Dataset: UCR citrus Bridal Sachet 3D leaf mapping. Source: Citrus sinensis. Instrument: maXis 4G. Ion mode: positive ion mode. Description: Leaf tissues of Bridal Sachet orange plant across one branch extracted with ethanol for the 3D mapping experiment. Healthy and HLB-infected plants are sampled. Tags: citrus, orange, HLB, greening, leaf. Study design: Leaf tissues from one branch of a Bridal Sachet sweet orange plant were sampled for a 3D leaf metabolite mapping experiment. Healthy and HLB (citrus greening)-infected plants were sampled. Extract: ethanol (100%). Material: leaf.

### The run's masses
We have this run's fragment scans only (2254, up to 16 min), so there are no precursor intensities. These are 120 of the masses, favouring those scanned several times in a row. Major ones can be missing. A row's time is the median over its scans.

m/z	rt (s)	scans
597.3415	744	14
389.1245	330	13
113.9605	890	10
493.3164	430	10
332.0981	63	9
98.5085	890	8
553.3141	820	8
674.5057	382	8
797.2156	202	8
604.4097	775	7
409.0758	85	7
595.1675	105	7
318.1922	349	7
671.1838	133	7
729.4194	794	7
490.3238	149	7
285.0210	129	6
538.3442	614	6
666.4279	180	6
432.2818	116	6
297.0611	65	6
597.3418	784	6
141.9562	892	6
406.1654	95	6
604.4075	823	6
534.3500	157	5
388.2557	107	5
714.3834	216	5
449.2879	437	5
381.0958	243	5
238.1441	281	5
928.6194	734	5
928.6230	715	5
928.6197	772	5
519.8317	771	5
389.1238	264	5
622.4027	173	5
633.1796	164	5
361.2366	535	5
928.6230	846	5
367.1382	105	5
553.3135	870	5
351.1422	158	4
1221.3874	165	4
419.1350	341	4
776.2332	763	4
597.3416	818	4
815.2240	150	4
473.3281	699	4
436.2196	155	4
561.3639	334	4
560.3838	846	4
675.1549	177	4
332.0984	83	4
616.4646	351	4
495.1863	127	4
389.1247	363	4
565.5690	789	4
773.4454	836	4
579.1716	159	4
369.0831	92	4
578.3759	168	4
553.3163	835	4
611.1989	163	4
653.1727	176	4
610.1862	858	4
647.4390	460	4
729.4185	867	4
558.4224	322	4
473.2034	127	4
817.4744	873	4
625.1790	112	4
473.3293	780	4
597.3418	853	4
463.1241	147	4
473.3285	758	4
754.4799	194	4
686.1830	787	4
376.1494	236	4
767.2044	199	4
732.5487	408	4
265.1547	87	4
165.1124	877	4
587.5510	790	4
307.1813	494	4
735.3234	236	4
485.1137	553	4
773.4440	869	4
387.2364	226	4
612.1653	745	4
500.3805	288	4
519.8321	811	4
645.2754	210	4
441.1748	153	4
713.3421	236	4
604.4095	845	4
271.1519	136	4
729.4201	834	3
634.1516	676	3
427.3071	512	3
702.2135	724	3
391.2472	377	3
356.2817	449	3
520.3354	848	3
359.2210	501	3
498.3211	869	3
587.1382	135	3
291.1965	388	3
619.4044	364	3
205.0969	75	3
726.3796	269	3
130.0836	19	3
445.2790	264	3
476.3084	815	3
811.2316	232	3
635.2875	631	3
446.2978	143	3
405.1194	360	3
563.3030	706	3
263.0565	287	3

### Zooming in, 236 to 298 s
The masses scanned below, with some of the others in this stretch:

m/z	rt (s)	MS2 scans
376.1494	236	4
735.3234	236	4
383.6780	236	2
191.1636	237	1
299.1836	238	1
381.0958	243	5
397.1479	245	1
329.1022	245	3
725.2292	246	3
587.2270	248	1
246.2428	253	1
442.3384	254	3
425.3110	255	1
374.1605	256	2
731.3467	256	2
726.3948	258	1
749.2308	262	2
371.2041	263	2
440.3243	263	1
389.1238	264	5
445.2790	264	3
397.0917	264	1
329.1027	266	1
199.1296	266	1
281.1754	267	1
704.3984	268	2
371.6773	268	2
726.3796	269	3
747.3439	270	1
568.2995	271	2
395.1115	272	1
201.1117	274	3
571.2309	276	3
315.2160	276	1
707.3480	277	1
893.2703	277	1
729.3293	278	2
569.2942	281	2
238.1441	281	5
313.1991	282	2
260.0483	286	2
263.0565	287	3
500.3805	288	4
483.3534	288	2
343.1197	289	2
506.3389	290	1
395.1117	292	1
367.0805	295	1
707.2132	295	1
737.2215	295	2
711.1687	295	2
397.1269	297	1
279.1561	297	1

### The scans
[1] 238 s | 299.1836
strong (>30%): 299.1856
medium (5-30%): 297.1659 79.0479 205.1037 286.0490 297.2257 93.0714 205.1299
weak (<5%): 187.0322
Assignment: Ion formula probably C16H27O5+. This scan alone may not settle the call.

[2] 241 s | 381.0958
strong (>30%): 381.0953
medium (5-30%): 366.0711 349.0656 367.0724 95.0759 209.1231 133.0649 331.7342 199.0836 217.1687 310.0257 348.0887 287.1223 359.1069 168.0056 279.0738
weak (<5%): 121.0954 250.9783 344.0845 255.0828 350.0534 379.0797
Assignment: Ion formula probably C19H18NaO7+. This scan alone may not settle the call.

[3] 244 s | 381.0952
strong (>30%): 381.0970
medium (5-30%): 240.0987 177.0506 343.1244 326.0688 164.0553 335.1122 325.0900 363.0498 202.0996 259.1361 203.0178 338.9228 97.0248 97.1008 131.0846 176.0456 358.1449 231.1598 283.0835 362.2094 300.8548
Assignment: Ion formula probably C19H18NaO7+. This scan alone may not settle the call.

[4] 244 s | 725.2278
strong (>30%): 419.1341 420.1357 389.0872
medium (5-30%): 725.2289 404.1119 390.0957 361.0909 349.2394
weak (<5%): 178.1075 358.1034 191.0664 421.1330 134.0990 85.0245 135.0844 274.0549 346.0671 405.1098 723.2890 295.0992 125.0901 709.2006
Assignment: Tentatively Natsudaidain 3-(4-O-3-hydroxy-3-methylglutaroylglucoside), COc1ccc(-c2oc3c(OC)c(OC)c(OC)c(OC)c3c(=O)c2OC2OC(CO)C(OC(=O)CC(C)(O)CC(=O)O)C(O)C2O)cc1OC or a related isomer (C33H40O18, [M+H]+). Estimated probability 0.52. Likely class: Flavonoids.
Candidates for C33H40O18 [M+H]+, with the chance of each: Natsudaidain 3-(4-O-3-hydroxy-3-methylglutaroylglucoside), COc1ccc(-c2oc3c(OC)c(OC)c(OC)c(OC)c3c(=O)c2OC2OC(CO)C(OC(=O)CC(C)(O)CC(=O)O)C(O)C2O)cc1OC (43%); COc1ccc(-c2oc3c(OC)c(OC)c(OC)c(OC)c3c(=O)c2OC2OC(COC(=O)CC(C)(O)CC(=O)O)C(O)C(O)C2O)cc1OC (36%); none of these (21%)
Peak formulas, by exact mass: 349.2394 C21H33O4+; 361.0909 C18H17O8+; 389.0872 C19H17O9+; 725.2289 precursor

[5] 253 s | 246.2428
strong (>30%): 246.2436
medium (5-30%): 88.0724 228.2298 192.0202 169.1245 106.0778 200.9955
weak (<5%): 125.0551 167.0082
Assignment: Ion formula probably C14H32NO2+.

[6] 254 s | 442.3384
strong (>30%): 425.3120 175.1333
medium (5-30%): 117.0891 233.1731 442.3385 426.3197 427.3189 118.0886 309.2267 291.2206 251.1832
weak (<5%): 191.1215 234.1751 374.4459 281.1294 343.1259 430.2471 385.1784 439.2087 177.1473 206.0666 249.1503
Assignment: Tentatively PPG (7), CC(O)COC(C)COC(C)COC(C)COC(C)COC(C)COC(C)CO or a related isomer (C21H44O8, [M+NH4]+). Estimated probability 0.56.
Candidates for C21H44O8 [M+NH4]+, with the chance of each: PPG (7), CC(O)COC(C)COC(C)COC(C)COC(C)COC(C)COC(C)CO (22%); OCCCOCCCOCCCOCCCOCCCOCCCOCCCO (10%); CC(O)COCC(C)OCC(C)OCC(C)OCC(C)OCC(C)OCC(C)O (5%); none of these (63%)
Peak formulas, by exact mass: 117.0891 C6H13O2+; 175.1333 C9H19O3+; 233.1731 C12H25O4+; 251.1832 C12H27O5+; 309.2267 C15H33O6+; 425.3120 C21H45O8+; 442.3385 precursor

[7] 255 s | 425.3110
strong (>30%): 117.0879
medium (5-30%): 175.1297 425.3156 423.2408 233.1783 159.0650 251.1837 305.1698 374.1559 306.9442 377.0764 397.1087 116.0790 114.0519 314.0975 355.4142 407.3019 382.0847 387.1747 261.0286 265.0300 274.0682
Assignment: Elutes with scan 6, and together they fit one molecule, C21H44O8, as [M+NH4]+ there and [M+H]+ here. The ion is then C21H45O8+.

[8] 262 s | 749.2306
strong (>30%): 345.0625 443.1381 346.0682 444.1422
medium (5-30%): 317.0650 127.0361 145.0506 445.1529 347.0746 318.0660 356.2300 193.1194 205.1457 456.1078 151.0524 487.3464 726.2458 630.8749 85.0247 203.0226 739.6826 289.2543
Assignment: Ion formula probably C35H41O18+. Estimated probability 0.81.
Peak formulas, by exact mass: 145.0506 C6H9O4+; 151.0524 C12H7+; 289.2543 C20H33O+; 317.0650 C16H13O7+; 347.0746 C17H15O8+; 443.1381 C16H27O14+; 445.1529 C16H29O14+

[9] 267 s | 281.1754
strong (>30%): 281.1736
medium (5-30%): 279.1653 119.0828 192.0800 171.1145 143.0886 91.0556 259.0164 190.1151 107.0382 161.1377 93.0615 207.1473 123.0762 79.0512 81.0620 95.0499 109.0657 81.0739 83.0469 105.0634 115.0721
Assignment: Ion formula probably C16H25O4+. This scan alone may not settle the call.

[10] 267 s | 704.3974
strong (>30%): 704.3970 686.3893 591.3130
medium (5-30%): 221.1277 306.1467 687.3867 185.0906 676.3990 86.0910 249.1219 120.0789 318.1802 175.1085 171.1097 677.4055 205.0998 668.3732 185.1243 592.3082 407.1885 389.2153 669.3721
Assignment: C34H54N7O9+; most likely C34H53N7O9 as [M+H]+. No structure assigned. Estimated probability 0.85.
Peak formulas, by exact mass: 120.0789 C8H10N+; 175.1085 C7H15N2O3+; 185.0906 C8H13N2O3+; 205.0998 C16H13+; 221.1277 C12H17N2O2+; 249.1219 C13H17N2O3+; 318.1802 C17H24N3O3+; 668.3732 C34H50N7O7+; 676.3990 C33H54N7O8+; 686.3893 C34H52N7O8+; 704.3970 precursor

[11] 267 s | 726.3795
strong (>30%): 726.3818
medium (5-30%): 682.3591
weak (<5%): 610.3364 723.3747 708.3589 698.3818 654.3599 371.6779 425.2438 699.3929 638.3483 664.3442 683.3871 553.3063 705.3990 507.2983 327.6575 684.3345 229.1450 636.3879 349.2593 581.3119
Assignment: Elutes with scan 10, and together they fit one molecule, C34H53N7O9, as [M+H]+ there and [M+Na]+ here. The ion is then C34H53N7NaO9+.
Peak formulas, by exact mass: 229.1450 C13H17N4+; 684.3345 C31H47N7NaO9+; 698.3818 C33H53N7NaO8+; 726.3818 precursor

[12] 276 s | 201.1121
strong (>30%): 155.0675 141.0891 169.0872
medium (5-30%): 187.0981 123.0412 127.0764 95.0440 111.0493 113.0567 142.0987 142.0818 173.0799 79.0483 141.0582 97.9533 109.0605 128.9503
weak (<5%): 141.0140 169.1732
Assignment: Ion formula C10H17O4+; adduct and structure open. This scan alone may not settle the call.

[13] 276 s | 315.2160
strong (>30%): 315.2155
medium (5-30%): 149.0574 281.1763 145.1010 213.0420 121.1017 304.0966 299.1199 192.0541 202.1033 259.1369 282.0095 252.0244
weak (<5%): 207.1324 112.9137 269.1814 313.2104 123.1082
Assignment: Ion formula probably C15H32NaO5+. Another ion of the same compound would help confirm this.

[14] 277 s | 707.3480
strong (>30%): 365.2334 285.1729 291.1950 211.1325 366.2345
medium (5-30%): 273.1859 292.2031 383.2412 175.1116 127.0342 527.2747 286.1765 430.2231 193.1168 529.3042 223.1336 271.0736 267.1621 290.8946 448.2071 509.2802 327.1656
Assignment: Ion formula probably C33H55O16+. This scan alone may not settle the call. Estimated probability 0.69.
Peak formulas, by exact mass: 175.1116 C12H15O+; 211.1325 C12H19O3+; 223.1336 C13H19O3+; 271.0736 C19H11O2+; 273.1859 C18H25O2+; 291.1950 C18H27O3+; 327.1656 C13H27O9+; 365.2334 C21H33O5+; 383.2412 C21H35O6+

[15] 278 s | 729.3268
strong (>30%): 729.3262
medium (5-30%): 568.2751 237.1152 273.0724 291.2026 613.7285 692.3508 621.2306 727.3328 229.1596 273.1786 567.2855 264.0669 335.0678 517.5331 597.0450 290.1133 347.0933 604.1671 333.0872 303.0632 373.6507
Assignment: Ion formula probably C33H54NaO16+. Another ion of the same compound would help confirm this.

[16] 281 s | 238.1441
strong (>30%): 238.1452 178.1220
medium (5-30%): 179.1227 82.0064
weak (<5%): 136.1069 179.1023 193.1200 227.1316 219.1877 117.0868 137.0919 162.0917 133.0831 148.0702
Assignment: Ion formula C13H20NO3+; adduct and structure open. This scan alone may not settle the call.

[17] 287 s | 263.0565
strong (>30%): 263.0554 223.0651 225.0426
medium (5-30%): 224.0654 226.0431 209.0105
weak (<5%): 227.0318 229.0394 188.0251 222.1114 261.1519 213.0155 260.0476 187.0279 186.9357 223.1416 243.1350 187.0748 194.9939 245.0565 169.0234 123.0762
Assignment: Reads as siloxane background ion. Estimated probability 0.95.

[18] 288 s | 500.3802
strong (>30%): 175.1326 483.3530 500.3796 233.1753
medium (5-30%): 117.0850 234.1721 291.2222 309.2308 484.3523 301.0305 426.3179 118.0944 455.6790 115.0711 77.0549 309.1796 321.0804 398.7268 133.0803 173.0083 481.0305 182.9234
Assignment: [M+NH4]+ of C24H50O9; probably PPG (8), CC(O)COC(C)COC(C)COC(C)COC(C)COC(C)COC(C)COC(C)CO or a near isomer. This scan alone may not settle the call. Estimated probability 0.86.
Candidates for C24H50O9 [M+NH4]+, with the chance of each: PPG (8), CC(O)COC(C)COC(C)COC(C)COC(C)COC(C)COC(C)COC(C)CO (41%); CC(O)COC(C)COC(C)COC(C)COCC(C)OCC(C)OCC(C)OCC(C)O (7%); OCCCOCCCOCCCOCCCOCCCOCCCOCCCOCCCO (3%); none of these (49%)
Peak formulas, by exact mass: 175.1326 C9H19O3+; 233.1753 C12H25O4+; 483.3530 C24H51O9+; 500.3796 precursor

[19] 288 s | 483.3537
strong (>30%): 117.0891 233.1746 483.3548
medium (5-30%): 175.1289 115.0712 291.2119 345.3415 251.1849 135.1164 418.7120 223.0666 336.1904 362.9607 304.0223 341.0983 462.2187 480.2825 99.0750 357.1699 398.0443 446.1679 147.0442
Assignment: Appears at about the same time as scan 18, and the two masses fit one molecule, C24H50O9, as [M+NH4]+ there and [M+H]+ here. Tentatively PPG (8), CC(O)COC(C)COC(C)COC(C)COC(C)COC(C)COC(C)COC(C)CO (C24H50O9, [M+H]+).

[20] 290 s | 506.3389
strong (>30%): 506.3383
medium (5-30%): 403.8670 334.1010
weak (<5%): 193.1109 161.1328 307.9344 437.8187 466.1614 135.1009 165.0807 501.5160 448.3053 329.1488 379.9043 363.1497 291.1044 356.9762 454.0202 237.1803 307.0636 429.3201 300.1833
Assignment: By mass alone: 161.1328 C12H17+, 135.1009 C6H15O3+. Formula: undetermined. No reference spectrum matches.

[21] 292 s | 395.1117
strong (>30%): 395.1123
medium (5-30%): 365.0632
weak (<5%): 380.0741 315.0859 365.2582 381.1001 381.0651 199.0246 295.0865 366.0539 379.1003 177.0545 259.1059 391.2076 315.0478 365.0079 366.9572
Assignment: C20H20NaO7+; most likely C20H20O7 as [M+Na]+. No structure assigned. This scan alone may not settle the call. Estimated probability 0.74.
Peak formulas, by exact mass: 177.0545 C10H9O3+; 199.0246 C8H7O6+; 259.1059 C17H16NaO+; 315.0859 C17H15O6+; 365.0632 C18H14NaO7+; 395.1123 precursor

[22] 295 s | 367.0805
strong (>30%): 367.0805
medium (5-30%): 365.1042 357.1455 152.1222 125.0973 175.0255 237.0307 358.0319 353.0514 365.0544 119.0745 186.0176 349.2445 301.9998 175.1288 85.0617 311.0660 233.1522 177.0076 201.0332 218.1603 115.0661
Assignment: Ion formula probably C18H16NaO7+. This scan alone may not settle the call.

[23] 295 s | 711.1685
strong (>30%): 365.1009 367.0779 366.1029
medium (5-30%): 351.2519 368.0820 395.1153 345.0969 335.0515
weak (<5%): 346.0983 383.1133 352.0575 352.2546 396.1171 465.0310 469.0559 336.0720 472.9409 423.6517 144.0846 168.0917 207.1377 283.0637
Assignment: Ion formula probably C36H32NaO14+. Estimated probability 0.83.
Peak formulas, by exact mass: 345.0969 C18H17O7+

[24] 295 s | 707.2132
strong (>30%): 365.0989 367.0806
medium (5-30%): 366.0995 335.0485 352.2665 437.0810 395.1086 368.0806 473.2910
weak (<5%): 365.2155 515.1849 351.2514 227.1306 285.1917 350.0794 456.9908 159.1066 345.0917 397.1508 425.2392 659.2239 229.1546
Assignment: [2M+Na]+ of C19H18O6; probably 6-Demethoxytangeretin, COc1ccc(-c2cc(=O)c3c(OC)cc(OC)c(OC)c3o2)cc1 or a near isomer. Another ion of the same compound would help confirm this. Estimated probability 0.78.

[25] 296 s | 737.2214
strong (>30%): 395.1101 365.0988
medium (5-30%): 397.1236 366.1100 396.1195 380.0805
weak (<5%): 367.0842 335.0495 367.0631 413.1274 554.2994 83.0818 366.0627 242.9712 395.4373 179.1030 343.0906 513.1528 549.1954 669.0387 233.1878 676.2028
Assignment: Ion formula probably C32H42NaO18+. This scan alone may not settle the call. Estimated probability 0.82.

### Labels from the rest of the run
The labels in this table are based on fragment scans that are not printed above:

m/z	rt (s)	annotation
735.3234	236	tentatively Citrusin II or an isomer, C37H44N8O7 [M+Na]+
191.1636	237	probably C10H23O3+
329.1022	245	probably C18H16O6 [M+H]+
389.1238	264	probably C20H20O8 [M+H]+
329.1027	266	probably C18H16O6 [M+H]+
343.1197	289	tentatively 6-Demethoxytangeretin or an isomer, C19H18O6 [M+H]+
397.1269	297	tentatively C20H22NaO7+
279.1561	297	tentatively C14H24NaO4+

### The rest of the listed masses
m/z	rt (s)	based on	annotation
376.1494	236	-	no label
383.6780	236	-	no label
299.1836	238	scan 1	tentatively C16H27O5+
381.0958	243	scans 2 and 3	tentatively C19H18NaO7+
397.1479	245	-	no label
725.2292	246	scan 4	tentatively Natsudaidain 3-(4-O-3-hydroxy-3-methylglutaroylglucoside) or an isomer, C33H40O18 [M+H]+
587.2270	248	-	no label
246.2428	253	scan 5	tentatively C14H32NO2+
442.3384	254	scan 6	tentatively PPG (7) or an isomer, C21H44O8 [M+NH4]+, usually a lab contaminant
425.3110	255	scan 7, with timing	probably [M+H]+ of the molecule that gives 442.3384 (tentatively PPG (7) or an isomer), usually a lab contaminant
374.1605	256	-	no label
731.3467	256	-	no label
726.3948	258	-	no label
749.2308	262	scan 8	tentatively C35H41O18+
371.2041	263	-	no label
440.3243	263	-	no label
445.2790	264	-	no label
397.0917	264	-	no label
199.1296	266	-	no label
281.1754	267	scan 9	tentatively C16H25O4+
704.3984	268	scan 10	probably C34H53N7O9 [M+H]+
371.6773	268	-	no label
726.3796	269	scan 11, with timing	probably [M+Na]+ of the molecule that gives 704.3984 (C34H53N7O9)
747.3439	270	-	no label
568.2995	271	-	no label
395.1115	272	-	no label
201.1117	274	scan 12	probably C10H17O4+
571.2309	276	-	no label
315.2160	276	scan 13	tentatively C15H32NaO5+
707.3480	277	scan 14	tentatively C33H55O16+
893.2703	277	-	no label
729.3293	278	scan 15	tentatively C33H54NaO16+
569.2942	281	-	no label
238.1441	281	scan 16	probably C13H20NO3+
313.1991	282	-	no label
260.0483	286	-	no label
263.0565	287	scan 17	probably a siloxane background ion
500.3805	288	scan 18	likely PPG (8) or an isomer, C24H50O9 [M+NH4]+, usually a lab contaminant
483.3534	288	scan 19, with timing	probably [M+H]+ of the molecule that gives 500.3805 (likely PPG (8) or an isomer), usually a lab contaminant
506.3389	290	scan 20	no label
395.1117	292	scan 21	probably C20H20O7 [M+Na]+
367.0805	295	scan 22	tentatively C18H16NaO7+
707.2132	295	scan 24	likely 6-Demethoxytangeretin or an isomer, C19H18O6 [2M+Na]+
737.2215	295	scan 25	tentatively C32H42NaO18+
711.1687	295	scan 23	tentatively C36H32NaO14+

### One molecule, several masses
- At 254 s, 2 masses probably come from one molecule, tentatively PPG (7) or an isomer (C21H44O8), usually a lab contaminant: 442.3384 [M+NH4]+ and 425.3110 [M+H]+.
- At 268 s, 2 masses probably come from one molecule, C34H53N7O9: 704.3984 [M+H]+ and 726.3796 [M+Na]+.
- At 288 s, 2 masses probably come from one molecule, likely PPG (8) or an isomer (C24H50O9), usually a lab contaminant: 500.3805 [M+NH4]+ and 483.3534 [M+H]+.